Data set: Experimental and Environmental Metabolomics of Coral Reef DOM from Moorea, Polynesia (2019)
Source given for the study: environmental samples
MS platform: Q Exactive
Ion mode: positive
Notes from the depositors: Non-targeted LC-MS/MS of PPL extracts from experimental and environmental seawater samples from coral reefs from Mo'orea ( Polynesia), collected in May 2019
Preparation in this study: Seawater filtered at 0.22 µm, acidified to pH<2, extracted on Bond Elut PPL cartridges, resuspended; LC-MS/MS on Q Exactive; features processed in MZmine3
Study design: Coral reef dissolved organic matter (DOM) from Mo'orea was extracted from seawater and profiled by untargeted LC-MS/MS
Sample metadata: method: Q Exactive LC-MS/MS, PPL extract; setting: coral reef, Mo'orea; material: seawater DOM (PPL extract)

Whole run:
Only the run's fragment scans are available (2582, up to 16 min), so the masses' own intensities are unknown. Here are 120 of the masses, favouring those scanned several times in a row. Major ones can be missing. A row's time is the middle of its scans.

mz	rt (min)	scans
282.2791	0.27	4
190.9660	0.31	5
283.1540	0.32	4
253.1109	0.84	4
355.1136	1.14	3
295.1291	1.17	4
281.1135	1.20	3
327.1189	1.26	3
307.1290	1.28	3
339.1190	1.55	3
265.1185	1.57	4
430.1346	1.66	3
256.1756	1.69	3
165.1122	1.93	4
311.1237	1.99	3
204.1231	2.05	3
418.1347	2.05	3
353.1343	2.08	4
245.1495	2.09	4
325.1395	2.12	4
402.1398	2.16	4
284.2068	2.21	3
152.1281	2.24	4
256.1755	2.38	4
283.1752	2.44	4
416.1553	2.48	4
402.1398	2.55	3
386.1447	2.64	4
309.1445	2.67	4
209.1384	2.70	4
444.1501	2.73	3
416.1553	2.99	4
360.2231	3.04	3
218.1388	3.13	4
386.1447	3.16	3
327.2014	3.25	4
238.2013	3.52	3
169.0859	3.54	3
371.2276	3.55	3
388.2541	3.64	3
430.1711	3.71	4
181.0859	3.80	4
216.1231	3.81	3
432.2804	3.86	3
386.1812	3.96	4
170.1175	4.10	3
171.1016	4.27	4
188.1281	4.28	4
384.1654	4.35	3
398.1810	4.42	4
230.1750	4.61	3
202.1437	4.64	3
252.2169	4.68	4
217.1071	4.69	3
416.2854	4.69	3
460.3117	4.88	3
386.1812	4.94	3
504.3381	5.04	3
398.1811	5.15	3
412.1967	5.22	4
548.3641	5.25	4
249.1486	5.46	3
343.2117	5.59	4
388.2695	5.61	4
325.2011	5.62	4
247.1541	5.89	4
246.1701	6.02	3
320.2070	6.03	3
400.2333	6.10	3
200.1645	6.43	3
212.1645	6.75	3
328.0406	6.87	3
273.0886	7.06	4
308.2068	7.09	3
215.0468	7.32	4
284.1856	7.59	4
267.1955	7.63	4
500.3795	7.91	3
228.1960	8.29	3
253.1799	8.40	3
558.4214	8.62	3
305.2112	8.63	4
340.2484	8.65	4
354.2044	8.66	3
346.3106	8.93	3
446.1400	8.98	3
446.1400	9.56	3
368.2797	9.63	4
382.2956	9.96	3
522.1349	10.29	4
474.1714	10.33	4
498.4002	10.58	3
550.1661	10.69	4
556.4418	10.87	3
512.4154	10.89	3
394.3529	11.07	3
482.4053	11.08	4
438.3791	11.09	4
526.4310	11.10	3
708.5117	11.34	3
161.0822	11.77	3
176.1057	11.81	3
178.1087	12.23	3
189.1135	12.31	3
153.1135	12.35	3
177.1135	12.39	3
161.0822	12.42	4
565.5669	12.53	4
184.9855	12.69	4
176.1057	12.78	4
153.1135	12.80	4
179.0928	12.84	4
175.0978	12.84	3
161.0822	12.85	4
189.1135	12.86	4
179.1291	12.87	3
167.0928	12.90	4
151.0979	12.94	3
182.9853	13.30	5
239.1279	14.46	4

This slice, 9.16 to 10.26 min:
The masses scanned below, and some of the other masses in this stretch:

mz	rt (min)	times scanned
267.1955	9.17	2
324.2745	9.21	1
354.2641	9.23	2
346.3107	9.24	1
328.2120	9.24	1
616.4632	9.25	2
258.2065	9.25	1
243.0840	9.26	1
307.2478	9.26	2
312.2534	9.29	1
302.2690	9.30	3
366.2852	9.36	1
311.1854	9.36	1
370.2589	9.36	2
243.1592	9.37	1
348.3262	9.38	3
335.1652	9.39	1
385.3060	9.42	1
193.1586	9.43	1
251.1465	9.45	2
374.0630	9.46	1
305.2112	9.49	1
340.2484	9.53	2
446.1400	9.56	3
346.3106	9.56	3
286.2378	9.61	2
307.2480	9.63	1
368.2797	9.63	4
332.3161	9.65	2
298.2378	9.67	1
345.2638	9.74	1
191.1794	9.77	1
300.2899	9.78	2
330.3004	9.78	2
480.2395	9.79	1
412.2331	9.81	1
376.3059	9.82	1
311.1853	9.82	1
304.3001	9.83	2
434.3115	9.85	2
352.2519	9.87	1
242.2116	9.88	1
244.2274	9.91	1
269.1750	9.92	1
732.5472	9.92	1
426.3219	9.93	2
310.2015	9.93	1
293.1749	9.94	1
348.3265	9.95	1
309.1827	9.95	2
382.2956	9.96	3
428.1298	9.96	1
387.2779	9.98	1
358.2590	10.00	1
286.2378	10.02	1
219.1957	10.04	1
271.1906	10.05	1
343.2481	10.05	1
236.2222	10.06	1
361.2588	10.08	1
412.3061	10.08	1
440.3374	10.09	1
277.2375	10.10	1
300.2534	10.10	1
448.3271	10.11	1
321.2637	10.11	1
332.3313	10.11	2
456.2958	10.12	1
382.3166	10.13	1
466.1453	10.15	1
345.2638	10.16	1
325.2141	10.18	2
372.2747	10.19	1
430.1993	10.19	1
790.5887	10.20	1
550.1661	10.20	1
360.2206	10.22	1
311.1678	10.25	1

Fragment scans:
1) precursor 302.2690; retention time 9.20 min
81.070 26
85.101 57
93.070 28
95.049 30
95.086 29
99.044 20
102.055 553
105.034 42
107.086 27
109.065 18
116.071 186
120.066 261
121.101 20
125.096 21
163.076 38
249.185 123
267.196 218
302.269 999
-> Likely CCCCCCCCCCCCCNC(C(=O)O)C(C)O or a close isomer (C17H35NO3, [M+H]+). Estimated probability 0.80.
Annotated peaks:
- 81.070 C6H9+
- 85.101 C6H13+
- 93.070 C7H9+
- 95.049 C6H7O+
- 95.086 C7H11+
- 102.055 C4H8NO2+
- 107.086 C8H11+
- 116.071 C5H10NO2+
- 120.066 C4H10NO3+
- 302.269 C17H36NO3+ (precursor)
Candidates for C17H35NO3 [M+H]+, with the chance of each:
- CCCCCCCCCCCCCNC(C(=O)O)C(C)O 0.36
- not listed 0.64

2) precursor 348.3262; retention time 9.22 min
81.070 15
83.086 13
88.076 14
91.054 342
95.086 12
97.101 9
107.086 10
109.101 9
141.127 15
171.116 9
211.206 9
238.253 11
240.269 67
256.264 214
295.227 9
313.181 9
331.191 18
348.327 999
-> Ion C23H42NO+, likely [M]+ of C23H42NO; structure open. Estimated probability 0.88.
Annotated peaks:
- 81.070 C6H9+
- 91.054 C7H7+
- 141.127 C9H17O+
- 240.269 C16H34N+
- 256.264 C16H34NO+ (loss of C7H8)
- 348.327 C23H42NO+ (precursor)
Candidates for C23H42NO [M]+, with the chance of each:
- CCCCCCCCCCCCC(O)C[N+](C)(C)Cc1ccccc1 (in silico) 0.11
- not listed 0.89

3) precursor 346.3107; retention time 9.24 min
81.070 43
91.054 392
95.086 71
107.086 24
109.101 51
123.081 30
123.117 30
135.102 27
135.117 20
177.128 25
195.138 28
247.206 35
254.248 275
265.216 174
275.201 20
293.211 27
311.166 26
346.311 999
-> Ion C23H40NO+, likely [M]+ of C23H40NO; structure open. Estimated probability 0.84.
Annotated peaks:
- 81.070 C6H9+
- 91.054 C7H7+
- 95.086 C7H11+
- 107.086 C8H11+
- 109.101 C8H13+
- 123.081 C8H11O+
- 123.117 C9H15+
- 135.117 C10H15+
- 177.128 C12H17O+
- 247.206 C17H27O+ (loss of C6H13N)
- 254.248 C16H32NO+ (loss of C7H8)
- 346.311 C23H40NO+ (precursor)
Candidates for C23H40NO [M]+, with the chance of each:
- CC(=O)CCCCCCCCCCCC[N+](C)(C)Cc1ccccc1 0.37
- not listed 0.63

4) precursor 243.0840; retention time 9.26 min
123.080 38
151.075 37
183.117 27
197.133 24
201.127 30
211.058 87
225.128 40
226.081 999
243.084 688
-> Ion C15H15OS+, likely [M+H]+ of C15H14OS; structure open. Estimated probability 0.90.
Annotated peaks:
- 211.058 C14H11S+ (loss of CH4O)
- 226.081 C15H14S+•
- 243.084 C15H15OS+ (precursor)
Candidates for C15H14OS [M+H]+, with the chance of each:
- 9,9-dimethylthioxanthene 10-oxide, CC1(C)c2ccccc2S(=O)c2ccccc21 0.10
- 2,7-dimethyl-9H-thioxanthene 10-oxide, Cc1ccc2c(c1)Cc1cc(C)ccc1S2=O 0.07
- 2-ethyl-8-methyldibenzothiophene 5-oxide, CCc1ccc2c(c1)-c1cc(C)ccc1S2=O 0.04
- 1,2-dimethyl-9H-thioxanthene 10-oxide, Cc1ccc2c(c1C)Cc1ccccc1S2=O 0.04
- not listed 0.75

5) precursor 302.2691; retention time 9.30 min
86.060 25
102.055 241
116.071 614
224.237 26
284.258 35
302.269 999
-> Likely CCCCCCCCCCCCCNC(C(=O)O)C(C)O or a close isomer (C17H35NO3, [M+H]+). Estimated probability 0.73.
Annotated peaks:
- 86.060 C4H8NO+
- 102.055 C4H8NO2+
- 116.071 C5H10NO2+
- 224.237 C15H30N+ (loss of C2H6O3)
- 284.258 C17H34NO2+ (loss of H2O)
- 302.269 C17H36NO3+ (precursor)

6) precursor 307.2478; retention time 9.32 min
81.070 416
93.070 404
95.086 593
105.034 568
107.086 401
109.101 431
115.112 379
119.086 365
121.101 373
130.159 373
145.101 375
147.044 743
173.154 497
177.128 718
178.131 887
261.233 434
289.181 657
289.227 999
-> Ion C16H35O5+, likely [M+H]+ of C16H34O5; structure open. A better scan would help confirm this. Estimated probability 0.84.
Annotated peaks:
- 81.070 C6H9+
- 93.070 C7H9+
- 95.086 C7H11+
- 107.086 C8H11+
- 109.101 C8H13+
- 115.112 C7H15O+
- 119.086 C9H11+
- 121.101 C9H13+
- 145.101 C11H13+
- 173.154 C10H21O2+
Candidates for C16H34O5 [M+H]+, with the chance of each:
- CCCCOCC(C)OCC(C)OCC(C)OCC(C)O 0.08
- 2-[2-[2-(2-butoxypropoxy)propoxy]propoxy]propan-1-ol, CCCCOC(C)COC(C)COC(C)COC(C)CO 0.03
- not listed 0.89

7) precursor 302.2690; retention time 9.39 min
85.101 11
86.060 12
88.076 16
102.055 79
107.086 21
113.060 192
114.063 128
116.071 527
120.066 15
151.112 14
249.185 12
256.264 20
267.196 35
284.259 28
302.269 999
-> Likely CCCCCCCCCCCCCNC(C(=O)O)C(C)O or a close isomer (C17H35NO3, [M+H]+). Estimated probability 0.78.
Annotated peaks:
- 102.055 C4H8NO2+
- 107.086 C8H11+
- 113.060 C6H9O2+
- 116.071 C5H10NO2+
- 284.259 C17H34NO2+ (loss of H2O)
- 302.269 C17H36NO3+ (precursor)

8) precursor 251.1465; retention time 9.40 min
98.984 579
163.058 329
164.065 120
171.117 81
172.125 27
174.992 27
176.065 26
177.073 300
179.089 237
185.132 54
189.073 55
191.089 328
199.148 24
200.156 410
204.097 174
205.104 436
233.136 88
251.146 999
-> Best ion formula, uncertain: C15H23OS+. Estimated probability 0.87.
Annotated peaks:
- 163.058 C10H11S+ (loss of C5H12O)
- 164.065 C10H12S+•
- 171.117 C13H15+
- 177.073 C11H13S+ (loss of C4H10O)
- 179.089 C11H15S+ (loss of C4H8O)
- 185.132 C14H17+
- 189.073 C12H13S+
- 191.089 C12H15S+ (loss of C3H8O)
- 199.148 C15H19+
- 200.156 C15H20+•
- 204.097 C13H16S+•
- 205.104 C13H17S+ (loss of C2H6O)
- 233.136 C15H21S+ (loss of H2O)
- 251.146 C15H23OS+ (precursor)

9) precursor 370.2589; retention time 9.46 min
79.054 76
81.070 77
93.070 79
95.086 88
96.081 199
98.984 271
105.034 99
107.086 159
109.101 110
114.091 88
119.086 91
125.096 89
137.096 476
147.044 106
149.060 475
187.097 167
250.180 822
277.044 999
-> Best ion formula, uncertain: C20H36NO5+. Estimated probability 0.88.
Annotated peaks:
- 79.054 C6H7+
- 81.070 C6H9+
- 93.070 C7H9+
- 95.086 C7H11+
- 96.081 C6H10N+
- 105.034 C7H5O+
- 107.086 C8H11+
- 109.101 C8H13+
- 114.091 C6H12NO+
- 119.086 C9H11+
- 125.096 C8H13O+
- 137.096 C9H13O+
- 147.044 C9H7O2+
- 149.060 C9H9O2+
- 187.097 C9H15O4+
- 250.180 C15H24NO2+

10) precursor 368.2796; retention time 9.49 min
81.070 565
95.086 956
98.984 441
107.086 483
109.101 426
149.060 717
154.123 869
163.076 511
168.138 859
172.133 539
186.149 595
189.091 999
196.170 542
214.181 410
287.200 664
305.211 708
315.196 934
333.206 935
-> Best ion formula, uncertain: C21H38NO4+. Estimated probability 0.89.
Annotated peaks:
- 81.070 C6H9+
- 95.086 C7H11+
- 107.086 C8H11+
- 109.101 C8H13+
- 149.060 C9H9O2+
- 154.123 C9H16NO+
- 163.076 C10H11O2+
- 168.138 C10H18NO+
- 172.133 C9H18NO2+
- 186.149 C10H20NO2+
- 189.091 C12H13O2+
- 196.170 C12H22NO+
- 214.181 C12H24NO2+
- 287.200 C19H27O2+
- 305.211 C19H29O3+

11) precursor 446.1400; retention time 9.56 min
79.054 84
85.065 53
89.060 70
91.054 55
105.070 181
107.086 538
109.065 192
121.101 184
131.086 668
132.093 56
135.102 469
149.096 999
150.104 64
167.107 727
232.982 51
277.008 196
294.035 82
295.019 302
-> Fragments with one fitting formula: 167.107 C10H15O2+, 149.096 C10H13O+, 135.102 C6H15O3+, 131.086 C10H11+, 121.101 C9H13+, 109.065 C7H9O+, 107.086 C8H11+, 105.070 C8H9+, 91.054 C7H7+, 89.060 C4H9O2+, 85.065 C5H9O+, 79.054 C6H7+.

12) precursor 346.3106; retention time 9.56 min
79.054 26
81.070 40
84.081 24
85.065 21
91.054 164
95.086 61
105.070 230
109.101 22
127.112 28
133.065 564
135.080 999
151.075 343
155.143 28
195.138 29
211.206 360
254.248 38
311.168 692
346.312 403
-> Best ion formula, uncertain: C23H40NO+. Estimated probability 0.75.
Annotated peaks:
- 81.070 C6H9+
- 91.054 C7H7+
- 95.086 C7H11+
- 105.070 C8H9+
- 133.065 C9H9O+
- 135.080 C9H11O+
- 211.206 C14H27O+
- 346.312 C23H40NO+ (precursor)

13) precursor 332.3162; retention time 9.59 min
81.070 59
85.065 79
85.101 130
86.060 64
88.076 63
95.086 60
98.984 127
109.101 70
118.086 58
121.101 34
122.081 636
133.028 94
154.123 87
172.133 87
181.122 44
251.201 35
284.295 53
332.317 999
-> Best ion formula, uncertain: C19H42NO3+. Estimated probability 0.67.
Annotated peaks:
- 81.070 C6H9+
- 85.065 C5H9O+
- 85.101 C6H13+
- 86.060 C4H8NO+
- 88.076 C4H10NO+
- 95.086 C7H11+
- 109.101 C8H13+
- 118.086 C5H12NO2+
- 121.101 C9H13+
- 122.081 C4H12NO3+
- 154.123 C9H16NO+
- 172.133 C9H18NO2+
- 284.295 C18H38NO+ (loss of CH4O2)
- 332.317 C19H42NO3+ (precursor)

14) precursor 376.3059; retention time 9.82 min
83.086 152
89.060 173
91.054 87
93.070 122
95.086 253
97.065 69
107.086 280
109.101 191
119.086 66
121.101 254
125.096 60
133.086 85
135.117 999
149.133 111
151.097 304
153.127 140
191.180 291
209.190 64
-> Ion C20H42NO5+, likely [M+NH4]+ of C20H38O5; structure open. Estimated probability 0.89.
Annotated peaks:
- 83.086 C6H11+
- 91.054 C7H7+
- 93.070 C7H9+
- 95.086 C7H11+
- 97.065 C6H9O+
- 107.086 C8H11+
- 109.101 C8H13+
- 119.086 C9H11+
- 121.101 C9H13+
- 125.096 C8H13O+
- 135.117 C10H15+
- 149.133 C11H17+
- 151.097 C6H15O4+
- 153.127 C10H17O+
- 191.180 C14H23+

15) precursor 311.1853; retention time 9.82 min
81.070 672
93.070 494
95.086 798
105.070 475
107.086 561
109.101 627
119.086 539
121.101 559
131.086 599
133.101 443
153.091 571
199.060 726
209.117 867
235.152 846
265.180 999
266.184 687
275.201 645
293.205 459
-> Ion C17H27O5+, likely [M+H]+ of C17H26O5; structure open. A better scan would help confirm this. Estimated probability 0.84.
Annotated peaks:
- 81.070 C6H9+
- 93.070 C7H9+
- 95.086 C7H11+
- 105.070 C8H9+
- 107.086 C8H11+
- 109.101 C8H13+
- 119.086 C9H11+
- 121.101 C9H13+
- 131.086 C10H11+
- 133.101 C10H13+
- 153.091 C9H13O2+
- 199.060 C9H11O5+
- 209.117 C12H17O3+
- 265.180 C16H25O3+ (loss of CH2O2)

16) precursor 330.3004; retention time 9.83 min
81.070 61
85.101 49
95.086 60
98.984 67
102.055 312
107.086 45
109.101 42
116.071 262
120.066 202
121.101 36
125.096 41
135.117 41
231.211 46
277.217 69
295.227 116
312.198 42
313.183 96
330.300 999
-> [M+H]+ of C19H39NO3; a weak lead is CCCCCCCCCCCCCCCNC(C(=O)O)C(C)O or something close to it. Estimated probability 0.52.
Annotated peaks:
- 81.070 C6H9+
- 85.101 C6H13+
- 95.086 C7H11+
- 102.055 C4H8NO2+
- 107.086 C8H11+
- 109.101 C8H13+
- 116.071 C5H10NO2+
- 120.066 C4H10NO3+
- 121.101 C9H13+
- 125.096 C8H13O+
- 135.117 C10H15+
- 231.211 C17H27+
- 330.300 C19H40NO3+ (precursor)

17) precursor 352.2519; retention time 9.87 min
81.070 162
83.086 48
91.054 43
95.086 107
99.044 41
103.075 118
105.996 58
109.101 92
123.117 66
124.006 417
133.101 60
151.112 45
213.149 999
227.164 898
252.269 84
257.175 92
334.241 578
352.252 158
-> Ion C17H38NO4S+, likely [M+H]+ of C17H37NO4S; structure open. Some main peaks are unassigned, so the spectrum may be mixed.

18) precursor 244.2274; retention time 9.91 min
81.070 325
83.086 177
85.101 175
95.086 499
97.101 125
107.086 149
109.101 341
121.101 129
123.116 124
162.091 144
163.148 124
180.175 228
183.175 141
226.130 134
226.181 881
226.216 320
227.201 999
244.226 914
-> [M+H]+ of C14H29NO2; a weak lead is N-lauroylethanolamine, CCCCCCCCCCCC(=O)NCCO or something close to it. Estimated probability 0.69. Class: Organonitrogen compounds.
Annotated peaks:
- 81.070 C6H9+
- 83.086 C6H11+
- 85.101 C6H13+
- 95.086 C7H11+
- 97.101 C7H13+
- 107.086 C8H11+
- 109.101 C8H13+
- 121.101 C9H13+
- 123.116 C9H15+
- 163.148 C12H19+
- 180.175 C12H22N+
- 183.175 C12H23O+ (loss of C2H7NO)
- 226.216 C14H28NO+ (loss of H2O)
- 227.201 C14H27O2+ (loss of NH3)
- 244.226 C14H30NO2+ (precursor)

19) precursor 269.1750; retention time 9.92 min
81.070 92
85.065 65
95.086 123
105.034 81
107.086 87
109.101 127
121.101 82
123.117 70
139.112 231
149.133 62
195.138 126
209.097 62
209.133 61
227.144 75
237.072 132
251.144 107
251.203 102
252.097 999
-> Ion C15H25O4+, likely [M+H]+ of C15H24O4; structure open.

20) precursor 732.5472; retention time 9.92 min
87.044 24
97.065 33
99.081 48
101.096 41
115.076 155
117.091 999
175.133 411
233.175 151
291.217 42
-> Likely PPG (12), CC(O)COC(C)COC(C)COC(C)COC(C)COC(C)COC(C)COC(C)COC(C)COC(C)COC(C)COC(C)CO (C36H74O13, [M+NH4]+). Estimated probability 0.89.
Annotated peaks:
- 99.081 C6H11O+
- 101.096 C6H13O+
- 115.076 C6H11O2+
- 117.091 C6H13O2+
- 175.133 C9H19O3+
- 233.175 C12H25O4+
- 291.217 C15H31O5+
Candidates for C36H74O13 [M+NH4]+, with the chance of each:
- PPG (12), CC(O)COC(C)COC(C)COC(C)COC(C)COC(C)COC(C)COC(C)COC(C)COC(C)COC(C)COC(C)CO 0.89
- not listed 0.11

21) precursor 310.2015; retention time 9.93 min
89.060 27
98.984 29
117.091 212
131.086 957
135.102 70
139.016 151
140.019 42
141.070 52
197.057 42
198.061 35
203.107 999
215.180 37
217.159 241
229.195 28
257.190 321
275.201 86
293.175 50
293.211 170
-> Ion C17H28NO4+, likely [M+NH4]+ of C17H24O4; structure open. Some main peaks are unassigned, so the spectrum may be mixed.

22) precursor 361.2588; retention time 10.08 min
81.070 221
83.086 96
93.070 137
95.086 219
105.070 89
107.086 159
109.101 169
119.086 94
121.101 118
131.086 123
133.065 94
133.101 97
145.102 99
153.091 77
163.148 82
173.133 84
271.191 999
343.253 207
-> Ion C19H37O6+, likely [M+H]+ of C19H36O6; structure open. Estimated probability 0.83.
Annotated peaks:
- 81.070 C6H9+
- 83.086 C6H11+
- 93.070 C7H9+
- 95.086 C7H11+
- 105.070 C8H9+
- 107.086 C8H11+
- 109.101 C8H13+
- 119.086 C9H11+
- 121.101 C9H13+
- 131.086 C10H11+
- 133.065 C9H9O+
- 133.101 C10H13+
- 145.102 C11H13+
- 153.091 C9H13O2+
- 163.148 C12H19+
- 173.133 C13H17+
- 271.191 C15H27O4+ (loss of C4H10O2)

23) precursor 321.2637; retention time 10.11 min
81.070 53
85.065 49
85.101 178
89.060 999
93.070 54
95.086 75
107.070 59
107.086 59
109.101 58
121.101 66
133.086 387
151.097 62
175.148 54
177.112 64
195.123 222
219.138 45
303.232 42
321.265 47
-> [M+H]+ of C17H36O5; a weak lead is 2-[2-[2-(2-nonoxyethoxy)ethoxy]ethoxy]ethanol, CCCCCCCCCOCCOCCOCCOCCO or something close to it. Estimated probability 0.51.
Annotated peaks:
- 81.070 C6H9+
- 85.065 C5H9O+
- 85.101 C6H13+
- 93.070 C7H9+
- 95.086 C7H11+
- 107.070 C4H11O3+
- 107.086 C8H11+
- 109.101 C8H13+
- 121.101 C9H13+
- 151.097 C6H15O4+
- 175.148 C13H19+
- 195.123 C8H19O5+
- 321.265 C17H37O5+ (precursor)
Candidates for C17H36O5 [M+H]+, with the chance of each:
- 2-[2-[2-(2-nonoxyethoxy)ethoxy]ethoxy]ethanol, CCCCCCCCCOCCOCCOCCOCCO 0.20
- not listed 0.80

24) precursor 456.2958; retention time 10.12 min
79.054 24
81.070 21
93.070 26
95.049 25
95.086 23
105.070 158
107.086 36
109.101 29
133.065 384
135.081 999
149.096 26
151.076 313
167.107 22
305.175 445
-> Ion C24H42NO7+, likely [M+NH4]+ of C24H38O7; structure open. A better scan would help confirm this. Estimated probability 0.84.
Annotated peaks:
- 105.070 C8H9+
- 133.065 C9H9O+
- 135.081 C9H11O+
- 151.076 C9H11O2+

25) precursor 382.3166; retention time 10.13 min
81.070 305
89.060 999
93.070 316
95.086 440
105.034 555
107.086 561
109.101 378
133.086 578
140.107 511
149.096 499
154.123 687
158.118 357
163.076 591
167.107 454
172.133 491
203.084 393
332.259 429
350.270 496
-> The ion is C19H44NO6+. Estimated probability 0.96. Class: Organooxygen compounds. A better scan would help confirm this.
Annotated peaks:
- 81.070 C6H9+
- 89.060 C4H9O2+
- 93.070 C7H9+
- 95.086 C7H11+
- 105.034 C7H5O+
- 107.086 C8H11+
- 109.101 C8H13+
- 133.086 C6H13O3+
- 149.096 C10H13O+
- 154.123 C9H16NO+
- 158.118 C8H16NO2+
- 167.107 C10H15O2+
- 172.133 C9H18NO2+

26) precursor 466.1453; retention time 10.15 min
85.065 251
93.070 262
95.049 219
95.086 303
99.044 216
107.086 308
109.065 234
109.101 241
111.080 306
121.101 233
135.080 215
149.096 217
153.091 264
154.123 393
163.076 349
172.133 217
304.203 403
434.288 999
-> Fragments with one fitting formula: 172.133 C9H18NO2+, 154.123 C9H16NO+, 153.091 C9H13O2+, 149.096 C10H13O+, 135.080 C9H11O+, 121.101 C9H13+, 111.080 C7H11O+, 109.101 C8H13+, 109.065 C7H9O+, 107.086 C8H11+, 99.044 C5H7O2+, 95.086 C7H11+, 95.049 C6H7O+, 93.070 C7H9+, 85.065 C5H9O+.

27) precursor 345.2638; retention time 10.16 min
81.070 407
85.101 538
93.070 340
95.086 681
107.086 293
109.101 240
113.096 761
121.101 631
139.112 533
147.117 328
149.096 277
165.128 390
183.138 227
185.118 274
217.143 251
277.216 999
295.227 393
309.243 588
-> A weak lead: FA 18:1;O3 methyl ester, C19H36O5, [M+H]+. Estimated probability 0.54.
Annotated peaks:
- 81.070 C6H9+
- 85.101 C6H13+
- 93.070 C7H9+
- 95.086 C7H11+
- 107.086 C8H11+
- 109.101 C8H13+
- 113.096 C7H13O+
- 121.101 C9H13+
- 139.112 C9H15O+
- 147.117 C11H15+
- 149.096 C10H13O+
- 165.128 C11H17O+
- 183.138 C11H19O2+
- 185.118 C10H17O3+
- 217.143 C11H21O4+
- 277.216 C18H29O2+
- 295.227 C18H31O3+
- 309.243 C19H33O3+ (loss of 2 H2O)

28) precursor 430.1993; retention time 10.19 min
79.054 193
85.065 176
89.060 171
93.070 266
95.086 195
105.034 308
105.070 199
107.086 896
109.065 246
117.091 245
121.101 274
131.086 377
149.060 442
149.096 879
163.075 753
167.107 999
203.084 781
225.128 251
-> Fragments with one fitting formula: 167.107 C10H15O2+, 149.096 C10H13O+, 131.086 C10H11+, 121.101 C9H13+, 117.091 C6H13O2+, 109.065 C7H9O+, 107.086 C8H11+, 105.070 C8H9+, 95.086 C7H11+, 93.070 C7H9+, 89.060 C4H9O2+, 85.065 C5H9O+, 79.054 C6H7+. Often a marker: 89.060 (polyethylene glycol unit); isomers are possible. Candidate ion formulas, none certain: C20H33NO7P+, score 0.30.

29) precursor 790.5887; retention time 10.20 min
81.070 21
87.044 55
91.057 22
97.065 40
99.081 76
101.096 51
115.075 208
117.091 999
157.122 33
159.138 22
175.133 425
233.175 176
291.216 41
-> Likely CC(O)COC(C)COC(C)COC(C)COC(C)COC(C)COC(C)COC(C)COC(C)COC(C)COC(C)COC(C)COC(C)CO (C39H80O14, [M+NH4]+). Estimated probability 0.76.
Annotated peaks:
- 87.044 C4H7O2+
- 97.065 C6H9O+
- 99.081 C6H11O+
- 101.096 C6H13O+
- 115.075 C6H11O2+
- 117.091 C6H13O2+
- 175.133 C9H19O3+
- 233.175 C12H25O4+
- 291.216 C15H31O5+
Candidates for C39H80O14 [M+NH4]+, with the chance of each:
- CC(O)COC(C)COC(C)COC(C)COC(C)COC(C)COC(C)COC(C)COC(C)COC(C)COC(C)COC(C)COC(C)CO 0.76
- not listed 0.24

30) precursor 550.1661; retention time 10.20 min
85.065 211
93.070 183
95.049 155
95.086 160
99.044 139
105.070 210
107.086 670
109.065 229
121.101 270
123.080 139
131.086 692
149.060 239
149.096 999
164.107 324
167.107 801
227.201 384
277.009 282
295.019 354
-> Fragments with one fitting formula: 167.107 C10H15O2+, 164.107 C10H14NO+, 149.096 C10H13O+, 131.086 C10H11+, 123.080 C8H11O+, 121.101 C9H13+, 109.065 C7H9O+, 107.086 C8H11+, 105.070 C8H9+, 99.044 C5H7O2+, 95.086 C7H11+, 95.049 C6H7O+, 93.070 C7H9+, 85.065 C5H9O+. Candidate ion formulas, none certain: C20H34NNaO13P+, score 0.21.

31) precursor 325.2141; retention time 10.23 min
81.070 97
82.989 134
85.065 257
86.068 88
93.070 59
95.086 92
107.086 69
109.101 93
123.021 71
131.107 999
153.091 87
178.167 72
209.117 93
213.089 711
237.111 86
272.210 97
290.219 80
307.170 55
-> Best ion formula, uncertain: C15H34O5P+. A better scan would help confirm this. Estimated probability 0.77.
Annotated peaks:
- 81.070 C6H9+
- 82.989 H4O3P+
- 85.065 C5H9O+
- 93.070 C7H9+
- 95.086 C7H11+
- 107.086 C8H11+
- 109.101 C8H13+
- 123.021 C3H8O3P+
- 131.107 C7H15O2+
- 153.091 C9H13O2+
- 213.089 C7H18O5P+

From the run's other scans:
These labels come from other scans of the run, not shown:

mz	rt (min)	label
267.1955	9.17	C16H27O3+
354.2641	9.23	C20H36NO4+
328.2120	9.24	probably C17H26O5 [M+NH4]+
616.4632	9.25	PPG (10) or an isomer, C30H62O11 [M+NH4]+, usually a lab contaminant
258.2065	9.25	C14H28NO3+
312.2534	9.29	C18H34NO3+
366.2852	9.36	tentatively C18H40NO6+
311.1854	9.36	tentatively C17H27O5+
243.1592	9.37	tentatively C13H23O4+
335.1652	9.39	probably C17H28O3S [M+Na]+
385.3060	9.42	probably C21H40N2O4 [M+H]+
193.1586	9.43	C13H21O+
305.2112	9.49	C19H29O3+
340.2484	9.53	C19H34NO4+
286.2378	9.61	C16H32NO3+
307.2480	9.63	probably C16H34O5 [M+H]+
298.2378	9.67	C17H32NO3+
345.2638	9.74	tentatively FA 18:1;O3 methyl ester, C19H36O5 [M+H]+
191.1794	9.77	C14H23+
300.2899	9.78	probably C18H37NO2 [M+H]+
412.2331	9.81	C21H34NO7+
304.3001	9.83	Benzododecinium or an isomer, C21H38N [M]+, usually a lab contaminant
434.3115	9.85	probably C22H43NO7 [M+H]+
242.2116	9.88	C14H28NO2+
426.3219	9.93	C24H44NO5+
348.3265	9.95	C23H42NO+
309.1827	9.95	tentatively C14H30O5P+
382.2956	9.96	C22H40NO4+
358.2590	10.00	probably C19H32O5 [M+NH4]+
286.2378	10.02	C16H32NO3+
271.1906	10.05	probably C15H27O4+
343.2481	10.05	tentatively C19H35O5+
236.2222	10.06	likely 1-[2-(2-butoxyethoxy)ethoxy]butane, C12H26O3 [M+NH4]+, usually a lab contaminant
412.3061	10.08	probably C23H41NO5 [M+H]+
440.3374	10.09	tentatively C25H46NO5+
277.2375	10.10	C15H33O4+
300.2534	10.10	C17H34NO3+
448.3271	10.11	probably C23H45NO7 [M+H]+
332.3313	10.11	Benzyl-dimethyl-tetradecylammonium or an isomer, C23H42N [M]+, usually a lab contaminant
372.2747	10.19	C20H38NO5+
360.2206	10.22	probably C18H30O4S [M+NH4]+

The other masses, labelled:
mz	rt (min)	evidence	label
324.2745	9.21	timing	probably [M+NH4]+ of the molecule that gives 307.2478 (C16H34O5)
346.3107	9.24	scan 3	probably C23H40NO [M]+
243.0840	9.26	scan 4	probably C15H14OS [M+H]+
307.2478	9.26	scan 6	probably C16H34O5 [M+H]+
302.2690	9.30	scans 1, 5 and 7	likely CCCCCCCCCCCCCNC(C(=O)O)C(C)O or an isomer, C17H35NO3 [M+H]+
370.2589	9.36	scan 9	tentatively C20H36NO5+
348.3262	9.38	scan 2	probably C23H42NO [M]+
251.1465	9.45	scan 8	tentatively C15H23OS+
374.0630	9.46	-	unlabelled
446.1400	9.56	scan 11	unlabelled
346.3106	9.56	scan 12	tentatively C23H40NO+
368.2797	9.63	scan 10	tentatively C21H38NO4+
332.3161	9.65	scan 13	tentatively C19H42NO3+
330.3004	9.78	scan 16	tentatively CCCCCCCCCCCCCCCNC(C(=O)O)C(C)O or an isomer, C19H39NO3 [M+H]+
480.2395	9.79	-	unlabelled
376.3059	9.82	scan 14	probably C20H38O5 [M+NH4]+
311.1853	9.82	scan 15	probably C17H26O5 [M+H]+
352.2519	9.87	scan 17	probably C17H37NO4S [M+H]+ (the spectrum may be mixed)
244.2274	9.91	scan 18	tentatively N-lauroylethanolamine or an isomer, C14H29NO2 [M+H]+
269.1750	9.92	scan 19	probably C15H24O4 [M+H]+
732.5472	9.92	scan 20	likely PPG (12), C36H74O13 [M+NH4]+, usually a lab contaminant
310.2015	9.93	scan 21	probably C17H24O4 [M+NH4]+ (the spectrum may be mixed)
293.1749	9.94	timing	probably [M+H]+ of the molecule that gives 310.2015 (C17H24O4)
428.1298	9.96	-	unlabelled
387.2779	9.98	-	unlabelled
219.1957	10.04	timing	probably [M+H]+ of the molecule that gives 236.2222 (likely 1-[2-(2-butoxyethoxy)ethoxy]butane), usually a lab contaminant
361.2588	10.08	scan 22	probably C19H36O6 [M+H]+
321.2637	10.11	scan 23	tentatively 2-[2-[2-(2-nonoxyethoxy)ethoxy]ethoxy]ethanol or an isomer, C17H36O5 [M+H]+, usually a lab contaminant
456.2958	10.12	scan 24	probably C24H38O7 [M+NH4]+
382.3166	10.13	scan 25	probably C19H44NO6+
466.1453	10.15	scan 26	unlabelled
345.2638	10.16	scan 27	tentatively FA 18:1;O3 methyl ester, C19H36O5 [M+H]+
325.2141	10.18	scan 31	tentatively C15H34O5P+
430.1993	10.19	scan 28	unlabelled
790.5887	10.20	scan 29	likely CC(O)COC(C)COC(C)COC(C)COC(C)COC(C)COC(C)COC(C)COC(C)COC(C)COC(C)COC(C)COC(C)CO, C39H80O14 [M+NH4]+, usually a lab contaminant
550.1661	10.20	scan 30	unlabelled
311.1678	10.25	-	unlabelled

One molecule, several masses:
- At 9.26 min, 2 masses probably come from one molecule, C16H34O5: 307.2478 [M+H]+ and 324.2745 [M+NH4]+.
- At 9.93 min, 2 masses probably come from one molecule, C17H24O4: 310.2015 [M+NH4]+ and 293.1749 [M+H]+.
- At 10.06 min, 2 masses probably come from one molecule, likely 1-[2-(2-butoxyethoxy)ethoxy]butane (C12H26O3), usually a lab contaminant: 236.2222 [M+NH4]+ and 219.1957 [M+H]+.